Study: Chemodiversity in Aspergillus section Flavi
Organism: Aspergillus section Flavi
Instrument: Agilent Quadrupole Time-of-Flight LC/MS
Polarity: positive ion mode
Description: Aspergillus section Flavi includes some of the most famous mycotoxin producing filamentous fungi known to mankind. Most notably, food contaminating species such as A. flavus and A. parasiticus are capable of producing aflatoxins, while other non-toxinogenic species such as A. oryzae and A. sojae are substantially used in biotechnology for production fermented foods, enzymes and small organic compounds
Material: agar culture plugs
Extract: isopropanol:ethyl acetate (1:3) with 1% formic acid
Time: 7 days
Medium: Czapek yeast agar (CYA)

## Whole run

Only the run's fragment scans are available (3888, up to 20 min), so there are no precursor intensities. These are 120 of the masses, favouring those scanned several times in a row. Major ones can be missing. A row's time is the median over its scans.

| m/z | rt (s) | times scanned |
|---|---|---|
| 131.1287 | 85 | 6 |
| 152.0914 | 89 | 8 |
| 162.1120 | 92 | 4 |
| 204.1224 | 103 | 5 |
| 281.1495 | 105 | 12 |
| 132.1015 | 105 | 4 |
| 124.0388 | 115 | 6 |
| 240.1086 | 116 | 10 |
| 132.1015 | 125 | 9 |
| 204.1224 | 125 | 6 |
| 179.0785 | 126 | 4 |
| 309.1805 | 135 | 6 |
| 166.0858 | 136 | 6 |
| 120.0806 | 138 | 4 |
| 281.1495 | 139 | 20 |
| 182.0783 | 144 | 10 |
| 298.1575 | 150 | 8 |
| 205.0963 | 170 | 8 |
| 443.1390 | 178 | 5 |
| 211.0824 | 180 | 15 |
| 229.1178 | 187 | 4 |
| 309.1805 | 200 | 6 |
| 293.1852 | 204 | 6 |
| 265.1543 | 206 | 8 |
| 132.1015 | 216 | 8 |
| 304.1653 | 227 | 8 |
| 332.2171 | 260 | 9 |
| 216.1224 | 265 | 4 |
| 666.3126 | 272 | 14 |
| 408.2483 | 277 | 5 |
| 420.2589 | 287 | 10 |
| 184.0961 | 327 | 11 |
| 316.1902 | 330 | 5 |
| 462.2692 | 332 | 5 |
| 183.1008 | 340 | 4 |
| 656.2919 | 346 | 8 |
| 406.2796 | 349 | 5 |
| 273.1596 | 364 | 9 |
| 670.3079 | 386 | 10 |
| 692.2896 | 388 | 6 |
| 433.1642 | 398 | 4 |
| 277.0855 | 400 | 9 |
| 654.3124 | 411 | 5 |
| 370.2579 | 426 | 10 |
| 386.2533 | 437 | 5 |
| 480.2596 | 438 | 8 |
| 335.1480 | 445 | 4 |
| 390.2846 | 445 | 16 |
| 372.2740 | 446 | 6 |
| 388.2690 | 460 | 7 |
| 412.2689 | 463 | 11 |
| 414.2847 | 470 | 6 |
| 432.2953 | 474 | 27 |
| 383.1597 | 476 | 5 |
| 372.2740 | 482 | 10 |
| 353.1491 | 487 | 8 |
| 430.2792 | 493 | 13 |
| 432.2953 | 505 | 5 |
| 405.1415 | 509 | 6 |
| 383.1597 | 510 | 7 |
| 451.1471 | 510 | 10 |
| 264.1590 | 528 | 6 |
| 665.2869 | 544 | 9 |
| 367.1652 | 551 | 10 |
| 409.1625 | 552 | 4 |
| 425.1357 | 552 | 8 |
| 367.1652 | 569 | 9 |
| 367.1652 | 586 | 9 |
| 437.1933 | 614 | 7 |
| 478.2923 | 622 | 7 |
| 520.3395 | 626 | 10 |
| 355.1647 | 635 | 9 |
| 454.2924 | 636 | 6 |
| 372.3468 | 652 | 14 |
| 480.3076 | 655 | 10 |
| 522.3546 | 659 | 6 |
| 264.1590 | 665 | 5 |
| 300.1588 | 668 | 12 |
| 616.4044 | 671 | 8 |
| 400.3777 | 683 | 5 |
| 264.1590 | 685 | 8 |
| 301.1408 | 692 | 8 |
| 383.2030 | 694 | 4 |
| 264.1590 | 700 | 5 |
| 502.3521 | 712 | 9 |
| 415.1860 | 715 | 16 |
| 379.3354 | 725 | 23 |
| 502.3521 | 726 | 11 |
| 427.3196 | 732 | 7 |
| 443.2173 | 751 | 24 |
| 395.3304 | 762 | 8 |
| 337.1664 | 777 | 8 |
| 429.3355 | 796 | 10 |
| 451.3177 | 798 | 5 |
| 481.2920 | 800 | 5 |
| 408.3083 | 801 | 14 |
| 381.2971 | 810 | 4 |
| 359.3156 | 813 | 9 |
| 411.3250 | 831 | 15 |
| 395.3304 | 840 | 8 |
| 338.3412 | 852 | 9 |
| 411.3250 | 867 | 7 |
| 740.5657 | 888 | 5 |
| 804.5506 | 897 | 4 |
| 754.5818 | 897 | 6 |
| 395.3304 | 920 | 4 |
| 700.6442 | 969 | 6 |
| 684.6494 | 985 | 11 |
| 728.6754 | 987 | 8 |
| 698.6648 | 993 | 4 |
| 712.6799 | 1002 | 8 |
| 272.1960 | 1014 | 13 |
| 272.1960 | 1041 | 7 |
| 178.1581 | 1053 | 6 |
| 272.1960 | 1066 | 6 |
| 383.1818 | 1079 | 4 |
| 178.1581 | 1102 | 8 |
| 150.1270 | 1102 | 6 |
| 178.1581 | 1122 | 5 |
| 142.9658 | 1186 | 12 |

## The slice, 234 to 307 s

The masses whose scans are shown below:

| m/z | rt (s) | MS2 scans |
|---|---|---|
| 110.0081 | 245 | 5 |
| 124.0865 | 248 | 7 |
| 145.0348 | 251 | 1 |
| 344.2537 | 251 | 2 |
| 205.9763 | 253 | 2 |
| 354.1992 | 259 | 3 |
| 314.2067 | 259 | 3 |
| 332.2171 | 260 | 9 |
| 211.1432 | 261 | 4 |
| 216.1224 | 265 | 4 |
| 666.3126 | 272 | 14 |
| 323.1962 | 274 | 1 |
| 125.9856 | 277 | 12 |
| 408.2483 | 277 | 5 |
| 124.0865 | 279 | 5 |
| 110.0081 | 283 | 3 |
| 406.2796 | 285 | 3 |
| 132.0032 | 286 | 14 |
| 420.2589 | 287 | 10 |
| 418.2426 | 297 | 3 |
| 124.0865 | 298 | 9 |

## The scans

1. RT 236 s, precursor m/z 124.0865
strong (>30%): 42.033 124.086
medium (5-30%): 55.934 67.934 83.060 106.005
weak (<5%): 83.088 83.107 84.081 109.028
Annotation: Ion formula C6H10N3+; adduct and structure open. Confidence 0.98.
Peak assignments: 124.086 precursor; 84.081 C5H10N+; 83.060 C4H7N2+; 42.033 C2H4N+

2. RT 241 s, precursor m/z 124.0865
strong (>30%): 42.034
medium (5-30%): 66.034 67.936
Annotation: Likely formula C6H9N3 ([M+H]+, ion C6H10N3+). Confidence 0.98.
Peak assignments: 66.034 C4H4N+; 42.034 C2H4N+
Candidates for C6H9N3 [M+H]+, with the chance of each: 2,4,6-trimethyl-1,3,5-triazine, Cc1nc(C)nc(C)n1: 0.18; 2-amino-4,6-dimethylpyrimidine, Cc1cc(C)nc(N)n1: 0.05; Cyanomethine, Cc1cc(N)nc(C)n1: 0.04; something else: 0.73

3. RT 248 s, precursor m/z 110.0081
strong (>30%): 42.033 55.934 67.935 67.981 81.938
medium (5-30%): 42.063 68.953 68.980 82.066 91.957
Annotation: Reads as inorganic or metal-containing ion. Confidence 0.80.

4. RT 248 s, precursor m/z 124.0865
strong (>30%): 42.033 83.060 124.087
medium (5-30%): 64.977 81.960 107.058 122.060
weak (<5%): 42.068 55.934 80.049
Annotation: Ion formula C6H10N3+; adduct and structure open. This scan alone may not settle the call. Confidence 0.98.
Peak assignments: 124.087 precursor; 83.060 C4H7N2+; 42.033 C2H4N+

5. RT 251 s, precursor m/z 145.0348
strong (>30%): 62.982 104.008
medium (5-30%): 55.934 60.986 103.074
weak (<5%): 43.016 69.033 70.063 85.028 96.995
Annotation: Reads as inorganic or metal-containing ion. This scan alone may not settle the call. Confidence 0.78.

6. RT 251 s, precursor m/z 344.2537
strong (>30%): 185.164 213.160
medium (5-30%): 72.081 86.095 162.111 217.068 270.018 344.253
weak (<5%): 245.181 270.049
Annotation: Likely formula C17H33N3O4 ([M+H]+, ion C17H34N3O4+). Confidence 0.93. Likely class: Polypeptides. This scan alone may not settle the call.
Peak assignments: 344.253 precursor; 213.160 C11H21N2O2+; 185.164 C10H21N2O+; 86.095 C5H12N+; 72.081 C4H10N+
Candidates for C17H33N3O4 [M+H]+, with the chance of each: Val-Ile-Ile, CCC(C)C(NC(=O)C(NC(=O)C(N)C(C)C)C(C)CC)C(=O)O: 0.05; Val-Ile-Leu, CCC(C)C(NC(=O)C(N)C(C)C)C(=O)NC(CC(C)C)C(=O)O: 0.04; Val-Leu-Ile, CCC(C)C(NC(=O)C(CC(C)C)NC(=O)C(N)C(C)C)C(=O)O: 0.03; something else: 0.88

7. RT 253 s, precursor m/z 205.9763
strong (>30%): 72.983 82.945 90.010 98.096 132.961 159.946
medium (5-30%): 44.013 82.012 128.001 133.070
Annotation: Likely formula C7H5Cl2NO2 ([M+H]+, ion C7H6Cl2NO2+). Confidence 0.90. Likely class: Benzene and substituted derivatives.
Peak assignments: 159.946 C6H2Cl2O+•; 132.961 C5H3Cl2+; 128.001 C6H5ClO+•; 90.010 C3H5ClN+; 82.945 CHCl2+; 72.983 C3H2Cl+; 44.013 CH2NO+
Candidates for C7H5Cl2NO2 [M+H]+, with the chance of each: Chloramben, Nc1cc(Cl)cc(C(=O)O)c1Cl: 0.38; 5,6-dichloro-4-methylpyridine-3-carboxylic acid, Cc1c(C(=O)O)cnc(Cl)c1Cl: 0.07; something else: 0.55

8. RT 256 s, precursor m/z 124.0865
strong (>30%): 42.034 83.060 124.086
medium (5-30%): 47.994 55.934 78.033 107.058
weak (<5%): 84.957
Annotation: Ion formula C6H10N3+; adduct and structure open. Confidence 1.00.
Peak assignments: 124.086 precursor; 83.060 C4H7N2+; 78.033 C5H4N+; 42.034 C2H4N+

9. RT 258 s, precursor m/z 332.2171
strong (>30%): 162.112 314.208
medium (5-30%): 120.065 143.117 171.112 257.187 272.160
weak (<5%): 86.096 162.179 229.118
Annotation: Likely formula C15H29N3O5 ([M+H]+, ion C15H30N3O5+). Confidence 0.99. Likely class: Carboxylic acids and derivatives.
Peak assignments: 314.208 C15H28N3O4+; 272.160 C12H22N3O4+; 171.112 C8H15N2O2+; 162.112 C7H16NO3+; 143.117 C7H15N2O+; 120.065 C4H10NO3+

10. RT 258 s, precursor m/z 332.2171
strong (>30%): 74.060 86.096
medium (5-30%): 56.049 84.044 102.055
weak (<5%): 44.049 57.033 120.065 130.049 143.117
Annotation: Likely formula C15H29N3O5 ([M+H]+, ion C15H30N3O5+). Confidence 0.99. Likely class: Carboxylic acids and derivatives.
Peak assignments: 120.065 C4H10NO3+; 102.055 C4H8NO2+; 86.096 C5H12N+; 84.044 C4H6NO+; 74.060 C3H8NO+; 56.049 C3H6N+

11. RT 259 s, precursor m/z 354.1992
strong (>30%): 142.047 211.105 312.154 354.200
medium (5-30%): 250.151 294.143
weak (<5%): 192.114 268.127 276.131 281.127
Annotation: Appears at about the same time as scan 9, and the two masses fit one molecule, C15H29N3O5, as [M+H]+ there and [M+Na]+ here. The ion is then C15H29N3NaO5+.
Peak assignments: 354.200 precursor; 211.105 C8H16N2NaO3+; 142.047 C4H9NNaO3+

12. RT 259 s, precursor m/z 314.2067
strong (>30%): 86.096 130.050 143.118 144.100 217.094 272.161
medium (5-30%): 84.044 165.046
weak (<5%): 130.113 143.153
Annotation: Appears at about the same time as scan 9, and the two masses fit one molecule, C15H29N3O5, as [M+H]+ there and [M+H-H2O]+ here. That would make the ion C15H28N3O4+.
Peak assignments: 143.118 C7H15N2O+; 130.050 C5H8NO3+; 86.096 C5H12N+; 84.044 C4H6NO+

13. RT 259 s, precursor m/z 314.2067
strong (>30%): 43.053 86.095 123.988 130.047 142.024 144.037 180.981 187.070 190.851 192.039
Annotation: Appears at about the same time as scan 9, and together they fit one molecule, C15H29N3O5, as [M+H]+ there and [M+H-H2O]+ here. The ion is then C15H28N3O4+.

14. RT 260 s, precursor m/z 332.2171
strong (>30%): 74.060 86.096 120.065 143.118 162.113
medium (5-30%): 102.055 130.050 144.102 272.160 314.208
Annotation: Likely formula C15H29N3O5 ([M+H]+, ion C15H30N3O5+). Confidence 1.00. Likely class: Carboxylic acids and derivatives.
Peak assignments: 314.208 C15H28N3O4+; 272.160 C12H22N3O4+; 144.102 C7H14NO2+; 143.118 C7H15N2O+; 130.050 C5H8NO3+; 120.065 C4H10NO3+; 102.055 C4H8NO2+; 86.096 C5H12N+; 74.060 C3H8NO+

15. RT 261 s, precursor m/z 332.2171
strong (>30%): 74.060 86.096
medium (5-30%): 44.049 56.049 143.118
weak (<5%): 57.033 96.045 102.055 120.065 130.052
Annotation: Likely formula C15H29N3O5 ([M+H]+, ion C15H30N3O5+). Confidence 0.99. Likely class: Carboxylic acids and derivatives.
Peak assignments: 143.118 C7H15N2O+; 86.096 C5H12N+; 74.060 C3H8NO+; 56.049 C3H6N+; 44.049 C2H6N+

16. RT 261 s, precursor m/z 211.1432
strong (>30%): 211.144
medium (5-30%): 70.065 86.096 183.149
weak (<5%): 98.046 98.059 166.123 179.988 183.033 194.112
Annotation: Tentatively Cyclo(proline-leucine), CC(C)CC1NC(=O)C2CCCN2C1=O or a related isomer (C11H18N2O2, [M+H]+). Confidence 0.57. Likely class: Carboxylic acids and derivatives.
Peak assignments: 211.144 precursor; 183.149 C10H19N2O+; 86.096 C5H12N+; 70.065 C4H8N+
Candidates for C11H18N2O2 [M+H]+, with the chance of each: Cyclo(proline-leucine), CC(C)CC1NC(=O)C2CCCN2C1=O: 0.42; CCCCC1NC(=O)C2CCCN2C1=O: 0.03; something else: 0.55

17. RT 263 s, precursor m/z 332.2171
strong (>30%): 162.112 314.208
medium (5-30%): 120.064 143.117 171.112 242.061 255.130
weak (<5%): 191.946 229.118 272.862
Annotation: Likely formula C15H29N3O5 ([M+H]+, ion C15H30N3O5+). Confidence 0.98. Likely class: Carboxylic acids and derivatives.
Peak assignments: 314.208 C15H28N3O4+; 229.118 C10H17N2O4+; 171.112 C8H15N2O2+; 162.112 C7H16NO3+; 143.117 C7H15N2O+; 120.064 C4H10NO3+

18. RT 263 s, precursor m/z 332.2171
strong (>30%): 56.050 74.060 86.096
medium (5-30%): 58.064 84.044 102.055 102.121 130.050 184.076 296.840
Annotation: Likely formula C15H29N3O5 ([M+H]+, ion C15H30N3O5+). Confidence 0.97. Likely class: Carboxylic acids and derivatives.
Peak assignments: 130.050 C5H8NO3+; 102.055 C4H8NO2+; 86.096 C5H12N+; 84.044 C4H6NO+; 74.060 C3H8NO+; 56.050 C3H6N+

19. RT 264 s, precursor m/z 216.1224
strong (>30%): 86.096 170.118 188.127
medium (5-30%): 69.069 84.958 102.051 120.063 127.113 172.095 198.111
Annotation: Ion formula C10H18NO4+; adduct and structure open. Confidence 1.00.
Peak assignments: 198.111 C10H16NO3+; 188.127 C9H18NO3+; 170.118 C9H16NO2+; 86.096 C5H12N+; 69.069 C5H9+
Candidates, with the chance of each: CCC(C)C1NC(=O)C(C(C)O)OC1=O as [M+H]+: 0.09; CCC(C)C(NC(=O)C(O)C(C)O)C(=O)O as [M+H-H2O]+ (in silico): 0.09; something else: 0.82

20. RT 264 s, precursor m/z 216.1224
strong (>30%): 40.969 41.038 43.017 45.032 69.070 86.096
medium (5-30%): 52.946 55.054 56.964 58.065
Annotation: Ion formula C10H18NO4+; adduct and structure open. Confidence 0.95.
Peak assignments: 86.096 C5H12N+; 69.070 C5H9+; 58.065 C3H8N+; 55.054 C4H7+; 43.017 C2H3O+; 41.038 C3H5+

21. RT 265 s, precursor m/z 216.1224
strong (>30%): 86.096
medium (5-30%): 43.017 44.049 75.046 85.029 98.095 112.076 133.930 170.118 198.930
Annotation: Likely formula C10H17NO4 ([M+H]+, ion C10H18NO4+). Confidence 0.92. Likely class: Carboxylic acids and derivatives.
Peak assignments: 112.076 C6H10NO+; 86.096 C5H12N+; 85.029 C4H5O2+; 44.049 C2H6N+; 43.017 C2H3O+

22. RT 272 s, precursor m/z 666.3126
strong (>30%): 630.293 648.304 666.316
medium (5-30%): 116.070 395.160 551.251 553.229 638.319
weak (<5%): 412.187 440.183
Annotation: Precursor loses 2 H2O to 630.293. Fragments with one fitting formula: 116.070 C5H10NO2+.

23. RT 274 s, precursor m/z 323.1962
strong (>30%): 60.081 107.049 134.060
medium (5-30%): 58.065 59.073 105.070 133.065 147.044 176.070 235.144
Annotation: Ion formula probably C17H27N2O4+. Confidence 0.76.
Peak assignments: 235.144 C13H19N2O2+; 176.070 C10H10NO2+; 147.044 C9H7O2+; 134.060 C8H8NO+; 133.065 C9H9O+; 107.049 C7H7O+; 105.070 C8H9+; 60.081 C3H10N+; 58.065 C3H8N+
Candidates for C17H27N2O4 [M]+, with the chance of each: CC(C)OC(=O)C(Cc1ccc(O)cc1)NC(=O)C[N+](C)(C)C (in silico): 0.10; something else: 0.90

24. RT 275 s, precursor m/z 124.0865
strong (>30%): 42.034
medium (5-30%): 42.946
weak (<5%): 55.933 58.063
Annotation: Ion formula C6H10N3+; adduct and structure open. Confidence 0.96.
Peak assignments: 42.034 C2H4N+

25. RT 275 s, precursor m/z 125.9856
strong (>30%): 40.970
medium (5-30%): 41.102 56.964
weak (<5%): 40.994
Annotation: Reads as inorganic or metal-containing ion. This scan alone may not settle the call. Confidence 0.78.

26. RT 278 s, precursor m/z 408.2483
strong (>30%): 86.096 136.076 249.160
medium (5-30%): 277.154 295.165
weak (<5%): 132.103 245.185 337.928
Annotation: Tentatively Tyr-Leu-Ile, CCC(C)C(NC(=O)C(CC(C)C)NC(=O)C(N)Cc1ccc(O)cc1)C(=O)O or a related isomer (C21H33N3O5, [M+H]+). Confidence 0.52.
Peak assignments: 295.165 C15H23N2O4+; 277.154 C15H21N2O3+; 249.160 C14H21N2O2+; 136.076 C8H10NO+; 86.096 C5H12N+
Candidates for C21H33N3O5 [M+H]+, with the chance of each: Tyr-Leu-Leu, CC(C)CC(NC(=O)C(CC(C)C)NC(=O)C(N)Cc1ccc(O)cc1)C(=O)O: 0.04; Tyr-Leu-Ile, CCC(C)C(NC(=O)C(CC(C)C)NC(=O)C(N)Cc1ccc(O)cc1)C(=O)O: 0.04; Neurotensin 11-13, CCC(C)C(NC(=O)C(N)Cc1ccc(O)cc1)C(=O)NC(CC(C)C)C(=O)O: 0.03; Leu-Tyr-Ile, CCC(C)C(NC(=O)C(Cc1ccc(O)cc1)NC(=O)C(N)CC(C)C)C(=O)O: 0.03; something else: 0.86

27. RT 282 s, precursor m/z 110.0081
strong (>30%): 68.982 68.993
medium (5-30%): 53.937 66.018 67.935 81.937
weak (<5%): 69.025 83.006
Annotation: Ion formula probably CH4NO5+. Much of the strong signal is not assigned to this ion.

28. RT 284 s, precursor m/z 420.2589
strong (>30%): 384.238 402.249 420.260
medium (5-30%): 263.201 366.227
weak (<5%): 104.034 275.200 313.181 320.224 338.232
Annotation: Likely formula C20H37NO8 ([M+H]+, ion C20H38NO8+). This scan alone may not settle the call. Confidence 0.89.
Peak assignments: 420.260 precursor; 402.249 C20H36NO7+; 384.238 C20H34NO6+; 366.227 C20H32NO5+; 263.201 C17H27O2+; 104.034 C3H6NO3+

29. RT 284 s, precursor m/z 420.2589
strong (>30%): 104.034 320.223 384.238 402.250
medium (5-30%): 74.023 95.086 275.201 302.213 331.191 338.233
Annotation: Likely formula C20H37NO8 ([M+H]+, ion C20H38NO8+). Confidence 0.95.
Peak assignments: 384.238 C20H34NO6+; 331.191 C20H27O4+; 275.201 C18H27O2+; 104.034 C3H6NO3+; 95.086 C7H11+; 74.023 C2H4NO2+

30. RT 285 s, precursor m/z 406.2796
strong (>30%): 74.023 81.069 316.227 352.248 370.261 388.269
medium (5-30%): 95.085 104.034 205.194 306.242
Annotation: Ion formula probably C20H40NO7+. Confidence 0.80.
Peak assignments: 388.269 C20H38NO6+; 352.248 C20H34NO4+; 316.227 C20H30NO2+; 306.242 C19H32NO2+; 205.194 C15H25+; 104.034 C3H6NO3+; 95.085 C7H11+; 81.069 C6H9+; 74.023 C2H4NO2+

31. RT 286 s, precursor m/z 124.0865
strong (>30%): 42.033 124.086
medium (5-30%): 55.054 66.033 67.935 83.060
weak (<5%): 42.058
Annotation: Ion formula C6H10N3+; adduct and structure open. Confidence 1.00.
Peak assignments: 124.086 precursor; 83.060 C4H7N2+; 66.033 C4H4N+; 55.054 C4H7+; 42.033 C2H4N+

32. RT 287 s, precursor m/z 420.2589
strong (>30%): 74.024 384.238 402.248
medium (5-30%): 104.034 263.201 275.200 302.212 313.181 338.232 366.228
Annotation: Likely formula C20H37NO8 ([M+H]+, ion C20H38NO8+). Confidence 0.94.
Peak assignments: 402.248 C20H36NO7+; 384.238 C20H34NO6+; 366.228 C20H32NO5+; 338.232 C19H32NO4+; 302.212 C19H28NO2+; 275.200 C18H27O2+; 263.201 C17H27O2+; 104.034 C3H6NO3+; 74.024 C2H4NO2+

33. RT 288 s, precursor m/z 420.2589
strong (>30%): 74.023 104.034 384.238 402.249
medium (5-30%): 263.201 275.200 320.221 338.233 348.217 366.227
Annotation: Likely formula C20H37NO8 ([M+H]+, ion C20H38NO8+). Confidence 0.93.
Peak assignments: 402.249 C20H36NO7+; 384.238 C20H34NO6+; 366.227 C20H32NO5+; 348.217 C20H30NO4+; 338.233 C19H32NO4+; 320.221 C19H30NO3+; 275.200 C18H27O2+; 104.034 C3H6NO3+; 74.023 C2H4NO2+

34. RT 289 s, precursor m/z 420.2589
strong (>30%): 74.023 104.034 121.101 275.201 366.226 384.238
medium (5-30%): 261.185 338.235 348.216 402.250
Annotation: Likely formula C20H37NO8 ([M+H]+, ion C20H38NO8+). Confidence 0.91.
Peak assignments: 384.238 C20H34NO6+; 366.226 C20H32NO5+; 348.216 C20H30NO4+; 275.201 C18H27O2+; 261.185 C17H25O2+; 121.101 C9H13+; 104.034 C3H6NO3+; 74.023 C2H4NO2+

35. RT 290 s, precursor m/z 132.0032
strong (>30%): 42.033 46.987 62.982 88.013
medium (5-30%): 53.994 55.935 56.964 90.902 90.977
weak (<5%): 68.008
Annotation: Reads as inorganic or metal-containing ion. Confidence 0.80.

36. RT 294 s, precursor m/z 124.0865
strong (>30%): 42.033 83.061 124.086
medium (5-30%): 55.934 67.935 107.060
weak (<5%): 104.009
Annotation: Ion formula C6H10N3+; adduct and structure open. Confidence 1.00.
Peak assignments: 124.086 precursor; 107.060 C6H7N2+; 83.061 C4H7N2+; 42.033 C2H4N+

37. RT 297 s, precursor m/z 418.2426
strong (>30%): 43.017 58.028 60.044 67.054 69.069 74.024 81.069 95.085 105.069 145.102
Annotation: Ion formula probably C20H36NO8+. Confidence 0.53.
Peak assignments: 105.069 C8H9+; 95.085 C7H11+; 81.069 C6H9+; 69.069 C5H9+; 67.054 C5H7+; 43.017 C2H3O+

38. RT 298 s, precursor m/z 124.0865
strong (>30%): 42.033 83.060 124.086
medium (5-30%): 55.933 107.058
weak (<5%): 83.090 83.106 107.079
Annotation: Ion formula C6H10N3+; adduct and structure open. Confidence 1.00.
Peak assignments: 124.086 precursor; 83.060 C4H7N2+; 42.033 C2H4N+

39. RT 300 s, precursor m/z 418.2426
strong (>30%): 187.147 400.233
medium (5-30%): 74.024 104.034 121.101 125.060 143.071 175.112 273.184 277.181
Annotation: Ion formula probably C20H36NO8+. Confidence 0.60.
Peak assignments: 400.233 C20H34NO7+; 273.184 C18H25O2+; 187.147 C14H19+; 175.112 C12H15O+; 143.071 C7H11O3+; 125.060 C7H9O2+; 121.101 C9H13+

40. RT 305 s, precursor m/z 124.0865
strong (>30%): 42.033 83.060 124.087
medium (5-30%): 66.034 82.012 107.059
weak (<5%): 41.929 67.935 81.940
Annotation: Ion formula C6H10N3+; adduct and structure open. Confidence 1.00.
Peak assignments: 124.087 precursor; 83.060 C4H7N2+; 66.034 C4H4N+; 42.033 C2H4N+

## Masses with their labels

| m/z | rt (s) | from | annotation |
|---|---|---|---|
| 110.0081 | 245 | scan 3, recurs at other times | probably an inorganic or metal-containing ion (perhaps background, or a peak's tail) |
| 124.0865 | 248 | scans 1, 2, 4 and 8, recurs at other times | probably C6H9N3 [M+H]+ (perhaps background, or a peak's tail) |
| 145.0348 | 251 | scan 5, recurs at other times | probably an inorganic or metal-containing ion (perhaps background, or a peak's tail) |
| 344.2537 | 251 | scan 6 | probably C17H33N3O4 [M+H]+ |
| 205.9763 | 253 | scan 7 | probably C7H5Cl2NO2 [M+H]+ |
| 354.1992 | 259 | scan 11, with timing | probably [M+Na]+ of the molecule that gives 332.2171 (C15H29N3O5) |
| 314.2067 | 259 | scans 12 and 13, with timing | probably [M+H-H2O]+ of the molecule that gives 332.2171 (C15H29N3O5) |
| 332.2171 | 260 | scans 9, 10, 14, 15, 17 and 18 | probably C15H29N3O5 [M+H]+ |
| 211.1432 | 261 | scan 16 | tentatively Cyclo(proline-leucine) or an isomer, C11H18N2O2 [M+H]+ |
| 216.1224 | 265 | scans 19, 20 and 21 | probably C10H17NO4 [M+H]+ |
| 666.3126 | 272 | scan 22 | unassigned |
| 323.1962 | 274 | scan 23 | tentatively C17H27N2O4+ |
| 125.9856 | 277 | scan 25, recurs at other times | probably an inorganic or metal-containing ion (perhaps background, or a peak's tail) |
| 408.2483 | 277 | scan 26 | tentatively Tyr-Leu-Ile or an isomer, C21H33N3O5 [M+H]+ |
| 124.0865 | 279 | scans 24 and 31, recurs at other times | C6H10N3+ (perhaps background, or a peak's tail) |
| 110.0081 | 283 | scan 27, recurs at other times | tentatively CH4NO5+ (the spectrum may be mixed) (perhaps background, or a peak's tail) |
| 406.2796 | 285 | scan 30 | tentatively C20H40NO7+ |
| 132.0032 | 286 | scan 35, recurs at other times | probably an inorganic or metal-containing ion (perhaps background, or a peak's tail) |
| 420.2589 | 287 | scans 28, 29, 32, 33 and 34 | probably C20H37NO8 [M+H]+ |
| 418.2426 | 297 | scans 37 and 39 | tentatively C20H36NO8+ |
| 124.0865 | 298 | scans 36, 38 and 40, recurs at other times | C6H10N3+ (perhaps background, or a peak's tail) |

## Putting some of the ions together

- At 260 s, 3 masses probably come from one molecule, C15H29N3O5: 332.2171 [M+H]+, 354.1992 [M+Na]+ and 314.2067 [M+H-H2O]+.